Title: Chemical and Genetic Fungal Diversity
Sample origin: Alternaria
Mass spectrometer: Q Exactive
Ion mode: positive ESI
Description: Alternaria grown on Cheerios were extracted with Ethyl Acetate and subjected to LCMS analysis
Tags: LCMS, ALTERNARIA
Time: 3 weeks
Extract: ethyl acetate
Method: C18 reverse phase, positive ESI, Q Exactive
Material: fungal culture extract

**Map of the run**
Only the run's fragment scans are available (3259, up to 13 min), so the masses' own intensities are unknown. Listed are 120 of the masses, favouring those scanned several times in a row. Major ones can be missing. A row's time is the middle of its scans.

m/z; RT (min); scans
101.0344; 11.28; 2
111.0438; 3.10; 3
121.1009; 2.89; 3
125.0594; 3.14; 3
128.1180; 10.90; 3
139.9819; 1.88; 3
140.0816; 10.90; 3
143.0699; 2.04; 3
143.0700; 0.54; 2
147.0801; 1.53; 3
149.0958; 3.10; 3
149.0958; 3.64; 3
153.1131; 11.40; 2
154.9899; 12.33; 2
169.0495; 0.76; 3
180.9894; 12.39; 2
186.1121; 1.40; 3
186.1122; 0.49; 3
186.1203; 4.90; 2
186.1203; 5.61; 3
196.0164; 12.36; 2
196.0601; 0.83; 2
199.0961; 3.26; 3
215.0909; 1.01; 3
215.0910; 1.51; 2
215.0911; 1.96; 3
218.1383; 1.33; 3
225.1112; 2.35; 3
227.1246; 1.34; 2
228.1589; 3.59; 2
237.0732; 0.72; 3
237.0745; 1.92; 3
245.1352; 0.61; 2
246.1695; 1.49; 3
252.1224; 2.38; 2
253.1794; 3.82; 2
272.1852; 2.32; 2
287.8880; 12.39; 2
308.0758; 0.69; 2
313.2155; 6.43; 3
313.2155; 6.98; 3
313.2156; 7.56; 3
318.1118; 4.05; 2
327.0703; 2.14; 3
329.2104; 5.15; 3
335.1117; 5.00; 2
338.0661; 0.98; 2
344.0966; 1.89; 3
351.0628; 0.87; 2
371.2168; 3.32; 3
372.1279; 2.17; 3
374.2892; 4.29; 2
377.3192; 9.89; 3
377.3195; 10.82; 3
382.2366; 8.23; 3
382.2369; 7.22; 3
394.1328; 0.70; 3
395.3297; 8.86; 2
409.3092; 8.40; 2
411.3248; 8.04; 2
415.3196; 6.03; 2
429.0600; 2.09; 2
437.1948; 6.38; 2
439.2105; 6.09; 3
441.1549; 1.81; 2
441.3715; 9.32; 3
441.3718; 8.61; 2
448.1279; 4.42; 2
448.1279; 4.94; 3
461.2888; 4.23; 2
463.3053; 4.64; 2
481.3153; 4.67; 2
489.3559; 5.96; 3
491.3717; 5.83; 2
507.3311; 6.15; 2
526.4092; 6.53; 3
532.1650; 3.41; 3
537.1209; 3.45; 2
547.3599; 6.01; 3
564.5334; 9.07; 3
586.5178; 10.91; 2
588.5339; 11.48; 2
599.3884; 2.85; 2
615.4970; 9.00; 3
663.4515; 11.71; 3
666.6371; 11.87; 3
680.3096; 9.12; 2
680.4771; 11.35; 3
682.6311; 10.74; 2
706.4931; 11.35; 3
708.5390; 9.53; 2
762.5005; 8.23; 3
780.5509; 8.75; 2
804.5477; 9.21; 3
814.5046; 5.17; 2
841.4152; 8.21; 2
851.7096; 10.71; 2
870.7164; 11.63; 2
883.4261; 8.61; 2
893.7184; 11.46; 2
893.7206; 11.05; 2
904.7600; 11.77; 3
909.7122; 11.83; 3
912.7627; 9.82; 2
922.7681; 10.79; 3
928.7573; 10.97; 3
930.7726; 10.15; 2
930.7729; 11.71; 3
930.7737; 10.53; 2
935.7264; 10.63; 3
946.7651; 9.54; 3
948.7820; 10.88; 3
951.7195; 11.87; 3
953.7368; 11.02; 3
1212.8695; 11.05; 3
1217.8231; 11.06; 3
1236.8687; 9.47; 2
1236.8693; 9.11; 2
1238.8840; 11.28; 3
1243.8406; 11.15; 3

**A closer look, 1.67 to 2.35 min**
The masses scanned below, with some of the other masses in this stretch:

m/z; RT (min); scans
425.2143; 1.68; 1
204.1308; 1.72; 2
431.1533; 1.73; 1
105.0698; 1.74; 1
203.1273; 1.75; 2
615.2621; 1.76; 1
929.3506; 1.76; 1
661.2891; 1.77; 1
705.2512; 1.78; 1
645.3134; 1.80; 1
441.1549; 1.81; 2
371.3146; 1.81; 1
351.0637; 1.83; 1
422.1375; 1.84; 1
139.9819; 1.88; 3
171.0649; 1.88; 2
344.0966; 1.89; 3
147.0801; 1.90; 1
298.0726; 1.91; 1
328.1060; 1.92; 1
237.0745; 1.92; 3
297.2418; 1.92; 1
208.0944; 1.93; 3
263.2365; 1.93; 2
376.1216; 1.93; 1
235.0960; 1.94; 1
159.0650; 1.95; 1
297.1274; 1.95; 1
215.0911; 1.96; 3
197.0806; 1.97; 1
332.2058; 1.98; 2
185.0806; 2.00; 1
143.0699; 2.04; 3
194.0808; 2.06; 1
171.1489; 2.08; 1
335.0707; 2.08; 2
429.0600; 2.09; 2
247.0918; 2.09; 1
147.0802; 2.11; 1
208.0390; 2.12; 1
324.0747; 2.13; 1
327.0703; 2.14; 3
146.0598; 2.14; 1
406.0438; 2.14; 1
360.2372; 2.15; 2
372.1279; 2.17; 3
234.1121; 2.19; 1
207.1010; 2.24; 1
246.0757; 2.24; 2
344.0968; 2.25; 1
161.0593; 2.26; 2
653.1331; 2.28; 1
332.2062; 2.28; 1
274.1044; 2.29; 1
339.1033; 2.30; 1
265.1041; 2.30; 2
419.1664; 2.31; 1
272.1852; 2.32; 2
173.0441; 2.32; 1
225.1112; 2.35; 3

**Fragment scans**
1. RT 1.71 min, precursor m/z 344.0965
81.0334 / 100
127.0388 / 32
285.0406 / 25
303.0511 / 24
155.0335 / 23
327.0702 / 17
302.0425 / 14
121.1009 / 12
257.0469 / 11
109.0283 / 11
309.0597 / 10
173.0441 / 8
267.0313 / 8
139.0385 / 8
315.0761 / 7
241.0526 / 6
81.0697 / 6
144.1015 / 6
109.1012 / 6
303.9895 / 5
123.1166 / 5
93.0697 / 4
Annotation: Ion C14H18NO9+, likely [M+NH4]+ of C14H14O9; structure open. Confidence 0.72.
Assigned peaks:
327.0702 C14H15O9+
309.0597 C14H13O8+
173.0441 C7H9O5+
155.0335 C7H7O4+
139.0385 C7H7O3+
127.0388 C6H7O3+
123.1166 C9H15+
109.1012 C8H13+
109.0283 C6H5O2+
93.0697 C7H9+
81.0697 C6H9+
81.0334 C5H5O+

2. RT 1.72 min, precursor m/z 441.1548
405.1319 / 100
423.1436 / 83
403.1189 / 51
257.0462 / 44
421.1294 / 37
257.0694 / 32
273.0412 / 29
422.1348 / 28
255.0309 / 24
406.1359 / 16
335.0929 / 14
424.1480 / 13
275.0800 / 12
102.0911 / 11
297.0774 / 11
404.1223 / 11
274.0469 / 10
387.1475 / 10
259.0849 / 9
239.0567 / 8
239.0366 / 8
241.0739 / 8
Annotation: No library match. No confident formula. Precursor loses H2O to 423.1436. Fragments with one fitting formula: 102.0911 C5H12NO+.

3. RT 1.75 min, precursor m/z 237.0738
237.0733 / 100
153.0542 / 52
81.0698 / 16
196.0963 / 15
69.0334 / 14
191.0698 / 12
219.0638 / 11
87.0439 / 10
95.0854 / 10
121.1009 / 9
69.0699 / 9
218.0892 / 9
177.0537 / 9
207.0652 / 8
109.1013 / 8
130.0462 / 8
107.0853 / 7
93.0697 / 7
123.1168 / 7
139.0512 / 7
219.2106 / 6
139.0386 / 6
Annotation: Ion formula probably C10H14NaO5+. Confidence 0.56.
Assigned peaks:
237.0733 C10H14NaO5+ (precursor)
177.0537 C10H9O3+
153.0542 C8H9O3+
139.0386 C7H7O3+
109.1013 C8H13+
107.0853 C8H11+
95.0854 C7H11+
93.0697 C7H9+
87.0439 C4H7O2+
81.0698 C6H9+
69.0699 C5H9+
69.0334 C4H5O+

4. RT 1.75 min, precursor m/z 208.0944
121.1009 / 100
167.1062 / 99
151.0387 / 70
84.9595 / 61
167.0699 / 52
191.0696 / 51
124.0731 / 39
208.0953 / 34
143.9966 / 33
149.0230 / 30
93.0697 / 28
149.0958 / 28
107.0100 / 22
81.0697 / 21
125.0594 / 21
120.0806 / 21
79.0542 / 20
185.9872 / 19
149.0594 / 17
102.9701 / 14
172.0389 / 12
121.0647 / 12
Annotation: Ion formula probably C9H15NNaO3+. This ion alone may not settle the call.

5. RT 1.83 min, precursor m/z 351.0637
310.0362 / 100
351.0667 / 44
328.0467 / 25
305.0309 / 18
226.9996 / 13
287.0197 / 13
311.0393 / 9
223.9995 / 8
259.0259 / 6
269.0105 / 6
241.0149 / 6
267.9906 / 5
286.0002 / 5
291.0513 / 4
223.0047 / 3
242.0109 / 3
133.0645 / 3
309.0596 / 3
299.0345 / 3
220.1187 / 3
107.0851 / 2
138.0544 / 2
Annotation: Likely iron adduct ion: FeC14H19N2O5+. Confidence 0.74.

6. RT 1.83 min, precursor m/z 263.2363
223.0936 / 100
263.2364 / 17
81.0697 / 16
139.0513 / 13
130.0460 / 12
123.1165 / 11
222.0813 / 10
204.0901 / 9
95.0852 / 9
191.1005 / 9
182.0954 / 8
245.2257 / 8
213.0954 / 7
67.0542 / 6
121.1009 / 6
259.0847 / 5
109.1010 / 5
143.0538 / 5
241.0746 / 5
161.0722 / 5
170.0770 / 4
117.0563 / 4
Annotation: Ion formula C18H31O+; adduct and structure open. A better scan would help confirm this. Much of the strong signal is not assigned to this ion.

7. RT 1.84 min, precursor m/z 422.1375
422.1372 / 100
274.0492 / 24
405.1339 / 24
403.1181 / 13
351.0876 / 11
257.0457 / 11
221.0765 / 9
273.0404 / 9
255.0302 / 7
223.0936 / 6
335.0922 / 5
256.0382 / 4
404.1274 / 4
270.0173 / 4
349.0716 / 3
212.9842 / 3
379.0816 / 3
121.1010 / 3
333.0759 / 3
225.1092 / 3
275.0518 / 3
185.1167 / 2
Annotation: Likely iron adduct ion: FeC17H33NO5Cl+. Confidence 0.76.

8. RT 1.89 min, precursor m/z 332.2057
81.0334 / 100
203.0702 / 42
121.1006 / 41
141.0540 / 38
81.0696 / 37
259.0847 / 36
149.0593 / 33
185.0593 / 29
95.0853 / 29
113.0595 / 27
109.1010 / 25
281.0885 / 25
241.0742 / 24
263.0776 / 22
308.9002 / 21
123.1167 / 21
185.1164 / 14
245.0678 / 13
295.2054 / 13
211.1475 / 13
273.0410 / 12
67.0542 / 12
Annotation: Ion formula probably C16H30NO6+. Confidence 0.57.
Assigned peaks:
185.1164 C10H17O3+
149.0593 C9H9O2+
141.0540 C7H9O3+
123.1167 C9H15+
113.0595 C6H9O2+
109.1010 C8H13+
95.0853 C7H11+
81.0696 C6H9+
81.0334 C5H5O+
67.0542 C5H7+

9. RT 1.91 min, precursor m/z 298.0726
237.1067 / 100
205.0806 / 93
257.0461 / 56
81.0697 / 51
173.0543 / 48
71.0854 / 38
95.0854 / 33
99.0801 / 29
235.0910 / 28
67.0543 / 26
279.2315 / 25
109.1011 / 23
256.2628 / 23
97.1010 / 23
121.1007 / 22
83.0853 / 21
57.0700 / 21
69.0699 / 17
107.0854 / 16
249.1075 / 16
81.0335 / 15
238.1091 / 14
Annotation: Ion formula probably C13H16NO5S+. A better scan would help confirm this.

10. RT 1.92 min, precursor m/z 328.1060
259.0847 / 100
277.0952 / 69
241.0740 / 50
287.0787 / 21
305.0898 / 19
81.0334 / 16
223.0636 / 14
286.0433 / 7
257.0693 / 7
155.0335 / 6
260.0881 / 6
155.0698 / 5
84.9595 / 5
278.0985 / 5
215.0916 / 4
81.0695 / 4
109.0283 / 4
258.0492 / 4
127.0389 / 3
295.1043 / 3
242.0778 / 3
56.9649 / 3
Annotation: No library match. No confident formula. Fragments with one fitting formula: 155.0698 C8H11O3+, 155.0335 C7H7O4+, 81.0334 C5H5O+.

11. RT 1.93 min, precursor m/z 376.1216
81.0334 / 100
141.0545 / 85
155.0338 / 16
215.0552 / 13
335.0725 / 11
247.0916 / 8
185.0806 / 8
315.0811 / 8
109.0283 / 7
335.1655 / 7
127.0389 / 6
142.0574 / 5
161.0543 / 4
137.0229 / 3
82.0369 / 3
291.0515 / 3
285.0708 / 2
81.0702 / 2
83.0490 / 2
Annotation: Ion C15H22NO10+, likely [M+NH4]+ of C15H18O10; structure open. Confidence 0.85.
Assigned peaks:
215.0552 C9H11O6+
185.0806 C9H13O4+
155.0338 C7H7O4+
141.0545 C7H9O3+
127.0389 C6H7O3+
109.0283 C6H5O2+
81.0334 C5H5O+

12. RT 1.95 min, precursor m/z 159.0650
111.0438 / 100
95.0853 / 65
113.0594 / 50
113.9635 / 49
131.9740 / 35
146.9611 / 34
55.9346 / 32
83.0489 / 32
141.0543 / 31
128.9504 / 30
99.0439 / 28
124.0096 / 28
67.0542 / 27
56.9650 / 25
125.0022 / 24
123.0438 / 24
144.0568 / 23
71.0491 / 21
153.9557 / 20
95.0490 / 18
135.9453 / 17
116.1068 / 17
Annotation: Ion C7H11O4+, likely [M+H]+ of C7H10O4; structure open.

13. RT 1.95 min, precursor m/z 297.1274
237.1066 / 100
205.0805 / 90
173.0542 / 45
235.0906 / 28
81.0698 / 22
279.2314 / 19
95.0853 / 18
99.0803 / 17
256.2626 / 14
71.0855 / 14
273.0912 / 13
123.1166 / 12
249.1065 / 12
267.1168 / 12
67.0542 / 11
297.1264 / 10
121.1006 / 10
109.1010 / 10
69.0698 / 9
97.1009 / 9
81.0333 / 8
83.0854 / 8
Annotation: Ion formula probably C9H18N6NaO4+. Confidence 0.55.
Candidates for C9H18N6O4 [M+Na]+, with the chance of each:
COCNc1nc(NCOC)nc(N(CO)CO)n1 0.08
COCN(COC)c1nc(N)nc(N(CO)CO)n1 0.07
COCN(CO)c1nc(N)nc(N(CO)COC)n1 (in silico) 0.07
other 0.78
Assigned peaks:
297.1264 C9H18N6NaO4+ (precursor)
267.1168 C8H16N6NaO3+
249.1065 C8H14N6NaO2+
237.1066 C7H14N6NaO2+
235.0906 C7H12N6NaO2+
205.0805 C6H10N6NaO+
81.0333 C5H5O+
71.0855 C5H11+
69.0698 C5H9+
67.0542 C5H7+

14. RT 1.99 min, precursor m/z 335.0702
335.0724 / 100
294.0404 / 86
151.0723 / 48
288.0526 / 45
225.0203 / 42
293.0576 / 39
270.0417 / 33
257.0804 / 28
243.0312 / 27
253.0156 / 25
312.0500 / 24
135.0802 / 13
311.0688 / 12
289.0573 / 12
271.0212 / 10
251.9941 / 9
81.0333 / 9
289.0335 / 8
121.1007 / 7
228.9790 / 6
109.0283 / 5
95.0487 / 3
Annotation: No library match. No confident formula. Fragments with one fitting formula: 135.0802 C9H11O+, 109.0283 C6H5O2+, 81.0333 C5H5O+.

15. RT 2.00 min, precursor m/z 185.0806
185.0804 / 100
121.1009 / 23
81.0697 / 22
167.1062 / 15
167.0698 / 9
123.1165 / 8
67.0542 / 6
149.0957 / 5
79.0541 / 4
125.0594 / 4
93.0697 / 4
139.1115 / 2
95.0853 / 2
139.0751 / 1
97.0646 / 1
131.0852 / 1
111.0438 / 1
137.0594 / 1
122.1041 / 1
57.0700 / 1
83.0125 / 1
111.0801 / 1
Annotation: Ion C9H13O4+, likely [M+H]+ of C9H12O4; structure open.

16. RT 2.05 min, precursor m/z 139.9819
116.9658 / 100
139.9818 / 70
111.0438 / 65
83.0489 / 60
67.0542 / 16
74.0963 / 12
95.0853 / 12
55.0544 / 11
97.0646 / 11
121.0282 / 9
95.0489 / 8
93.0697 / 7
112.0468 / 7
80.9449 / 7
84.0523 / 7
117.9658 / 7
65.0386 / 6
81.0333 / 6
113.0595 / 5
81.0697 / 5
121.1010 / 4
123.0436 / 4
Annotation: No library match. No confident formula.

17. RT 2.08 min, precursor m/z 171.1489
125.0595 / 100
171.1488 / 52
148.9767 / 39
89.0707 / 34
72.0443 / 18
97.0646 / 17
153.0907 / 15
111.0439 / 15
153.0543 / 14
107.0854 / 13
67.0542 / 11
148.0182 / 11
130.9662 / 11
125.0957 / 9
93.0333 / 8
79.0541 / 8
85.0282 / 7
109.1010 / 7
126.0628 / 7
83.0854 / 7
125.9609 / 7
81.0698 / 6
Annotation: Ion formula C9H19N2O+; adduct and structure open. A better scan would help confirm this. Much of the strong signal is not assigned to this ion.

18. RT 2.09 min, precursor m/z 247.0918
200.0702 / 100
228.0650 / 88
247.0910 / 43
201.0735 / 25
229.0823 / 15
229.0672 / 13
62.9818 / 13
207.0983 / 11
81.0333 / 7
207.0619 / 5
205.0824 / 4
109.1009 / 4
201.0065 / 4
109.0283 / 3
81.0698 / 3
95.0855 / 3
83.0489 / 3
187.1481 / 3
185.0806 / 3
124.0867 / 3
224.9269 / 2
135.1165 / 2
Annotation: Ion formula probably C9H15N2O6+. This spectrum alone may not be enough to confirm it. Much of the strong signal is not assigned to this ion.

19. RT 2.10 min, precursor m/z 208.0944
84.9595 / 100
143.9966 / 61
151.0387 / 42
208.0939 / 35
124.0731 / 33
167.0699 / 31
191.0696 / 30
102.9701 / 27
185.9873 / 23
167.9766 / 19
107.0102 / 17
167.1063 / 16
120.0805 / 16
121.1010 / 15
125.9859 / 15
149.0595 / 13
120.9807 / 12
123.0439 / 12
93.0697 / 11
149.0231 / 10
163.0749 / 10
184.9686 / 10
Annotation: Ion formula probably C9H15NNaO3+. This spectrum alone may not be enough to confirm it.

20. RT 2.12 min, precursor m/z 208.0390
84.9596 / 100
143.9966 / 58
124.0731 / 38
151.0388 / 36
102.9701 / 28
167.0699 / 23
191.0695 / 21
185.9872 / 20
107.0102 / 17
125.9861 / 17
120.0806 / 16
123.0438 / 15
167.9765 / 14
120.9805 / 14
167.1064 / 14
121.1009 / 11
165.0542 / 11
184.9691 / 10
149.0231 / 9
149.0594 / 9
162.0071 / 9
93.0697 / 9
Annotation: Likely inorganic or metal-containing ion. A better scan would help confirm this. Confidence 0.78.

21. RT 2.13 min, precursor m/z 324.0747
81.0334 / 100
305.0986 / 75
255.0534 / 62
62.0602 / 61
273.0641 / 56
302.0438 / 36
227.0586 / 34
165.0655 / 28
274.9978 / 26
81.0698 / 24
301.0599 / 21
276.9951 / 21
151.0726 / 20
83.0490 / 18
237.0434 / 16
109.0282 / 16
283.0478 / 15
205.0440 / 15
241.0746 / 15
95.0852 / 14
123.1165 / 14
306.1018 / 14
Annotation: Ion formula probably C11H18NO8S+. This spectrum alone may not be enough to confirm it. Confidence 0.69.
Assigned peaks:
283.0478 C9H15O8S+
255.0534 C8H15O7S+
227.0586 C7H15O6S+
123.1165 C9H15+
109.0282 C6H5O2+
95.0852 C7H11+
83.0490 C5H7O+
81.0698 C6H9+
81.0334 C5H5O+

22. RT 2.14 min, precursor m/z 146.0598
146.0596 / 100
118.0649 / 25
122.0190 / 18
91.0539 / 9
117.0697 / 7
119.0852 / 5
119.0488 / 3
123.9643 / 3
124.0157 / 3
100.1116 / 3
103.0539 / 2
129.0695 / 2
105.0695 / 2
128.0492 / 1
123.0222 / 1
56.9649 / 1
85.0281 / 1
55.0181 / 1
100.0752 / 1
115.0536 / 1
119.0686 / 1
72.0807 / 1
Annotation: Ion formula C9H8NO+; adduct and structure open.

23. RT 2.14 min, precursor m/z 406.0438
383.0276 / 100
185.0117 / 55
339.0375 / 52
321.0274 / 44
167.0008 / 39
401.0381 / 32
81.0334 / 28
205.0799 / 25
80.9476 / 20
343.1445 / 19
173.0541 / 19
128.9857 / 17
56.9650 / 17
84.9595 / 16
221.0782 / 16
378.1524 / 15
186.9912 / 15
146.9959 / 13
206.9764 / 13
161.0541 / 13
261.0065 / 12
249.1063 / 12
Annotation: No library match. No confident formula. Fragments with one fitting formula: 81.0334 C5H5O+.

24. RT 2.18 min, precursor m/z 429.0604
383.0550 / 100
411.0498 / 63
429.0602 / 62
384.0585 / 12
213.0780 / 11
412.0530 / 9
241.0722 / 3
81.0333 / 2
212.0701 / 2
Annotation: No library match. Tentative formulas, best first: C18H19Cl2N2O6+ 0.76. The first would be C18H18Cl2N2O6 as [M+H]+. Assuming C18H19Cl2N2O6+: assigned ions: 411.0498 C18H17Cl2N2O5+, 383.0550 C17H17Cl2N2O4+, 213.0780 C10H14ClN2O+. Precursor loses H2O to 411.0498, CH2O2 to 383.0550.

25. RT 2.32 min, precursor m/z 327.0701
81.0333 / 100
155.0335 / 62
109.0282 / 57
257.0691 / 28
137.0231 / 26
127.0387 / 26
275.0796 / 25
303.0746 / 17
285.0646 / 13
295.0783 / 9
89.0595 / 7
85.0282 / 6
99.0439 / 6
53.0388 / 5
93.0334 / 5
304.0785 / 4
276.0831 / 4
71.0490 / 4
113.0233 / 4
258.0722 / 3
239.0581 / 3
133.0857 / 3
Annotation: Ion formula probably C14H15O9+. Confidence 0.56.
Assigned peaks:
155.0335 C7H7O4+
137.0231 C7H5O3+
127.0387 C6H7O3+
109.0282 C6H5O2+
99.0439 C5H7O2+
93.0334 C6H5O+
89.0595 C4H9O2+
85.0282 C4H5O2+
81.0333 C5H5O+
53.0388 C4H5+

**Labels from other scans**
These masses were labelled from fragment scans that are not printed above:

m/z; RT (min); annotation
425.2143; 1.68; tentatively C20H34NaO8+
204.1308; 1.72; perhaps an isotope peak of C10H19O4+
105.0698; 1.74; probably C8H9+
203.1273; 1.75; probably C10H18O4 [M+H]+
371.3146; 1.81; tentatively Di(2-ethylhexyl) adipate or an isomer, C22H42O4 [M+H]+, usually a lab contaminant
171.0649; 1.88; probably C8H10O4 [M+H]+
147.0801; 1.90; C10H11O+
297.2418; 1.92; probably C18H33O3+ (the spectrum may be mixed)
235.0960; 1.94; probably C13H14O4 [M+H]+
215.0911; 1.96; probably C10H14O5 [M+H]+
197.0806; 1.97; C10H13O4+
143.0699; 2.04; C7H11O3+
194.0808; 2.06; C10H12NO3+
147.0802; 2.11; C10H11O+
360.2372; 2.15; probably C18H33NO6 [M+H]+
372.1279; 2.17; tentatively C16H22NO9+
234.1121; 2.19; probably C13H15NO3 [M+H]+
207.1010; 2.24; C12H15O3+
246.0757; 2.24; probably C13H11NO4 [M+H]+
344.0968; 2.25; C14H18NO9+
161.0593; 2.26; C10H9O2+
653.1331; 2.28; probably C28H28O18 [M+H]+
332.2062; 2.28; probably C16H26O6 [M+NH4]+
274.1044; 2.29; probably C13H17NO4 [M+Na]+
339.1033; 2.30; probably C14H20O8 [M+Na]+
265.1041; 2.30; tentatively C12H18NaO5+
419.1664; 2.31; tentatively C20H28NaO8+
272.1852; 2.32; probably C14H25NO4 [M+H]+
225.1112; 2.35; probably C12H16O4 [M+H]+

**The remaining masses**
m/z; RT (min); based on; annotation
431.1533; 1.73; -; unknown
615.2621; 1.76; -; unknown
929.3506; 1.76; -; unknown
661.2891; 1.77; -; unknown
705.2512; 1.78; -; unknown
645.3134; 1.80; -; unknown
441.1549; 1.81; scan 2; unknown
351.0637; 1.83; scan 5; probably an iron adduct ion
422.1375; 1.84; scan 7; probably an iron adduct ion
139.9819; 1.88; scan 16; unknown
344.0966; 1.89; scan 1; probably C14H14O9 [M+NH4]+
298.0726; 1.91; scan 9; tentatively C13H16NO5S+
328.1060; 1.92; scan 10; unknown
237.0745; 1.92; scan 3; tentatively C10H14NaO5+
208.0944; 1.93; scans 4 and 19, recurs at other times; tentatively C9H15NNaO3+ (perhaps background, or a peak's tail)
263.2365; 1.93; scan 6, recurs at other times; probably C18H31O+ (the spectrum may be mixed) (perhaps background, or a peak's tail)
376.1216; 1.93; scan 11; probably C15H18O10 [M+NH4]+
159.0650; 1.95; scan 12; probably C7H10O4 [M+H]+
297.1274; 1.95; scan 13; tentatively C9H18N6NaO4+
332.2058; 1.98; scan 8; tentatively C16H30NO6+
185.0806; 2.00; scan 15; probably C9H12O4 [M+H]+
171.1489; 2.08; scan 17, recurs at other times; probably C9H19N2O+ (the spectrum may be mixed) (perhaps background, or a peak's tail)
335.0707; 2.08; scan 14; unknown
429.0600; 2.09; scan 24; unknown
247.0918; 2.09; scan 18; tentatively C9H15N2O6+ (the spectrum may be mixed)
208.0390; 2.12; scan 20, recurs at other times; probably an inorganic or metal-containing ion (perhaps background, or a peak's tail)
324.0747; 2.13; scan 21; tentatively C11H18NO8S+
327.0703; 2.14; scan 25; tentatively C14H15O9+
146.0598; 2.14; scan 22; probably C9H8NO+
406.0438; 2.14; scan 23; unknown
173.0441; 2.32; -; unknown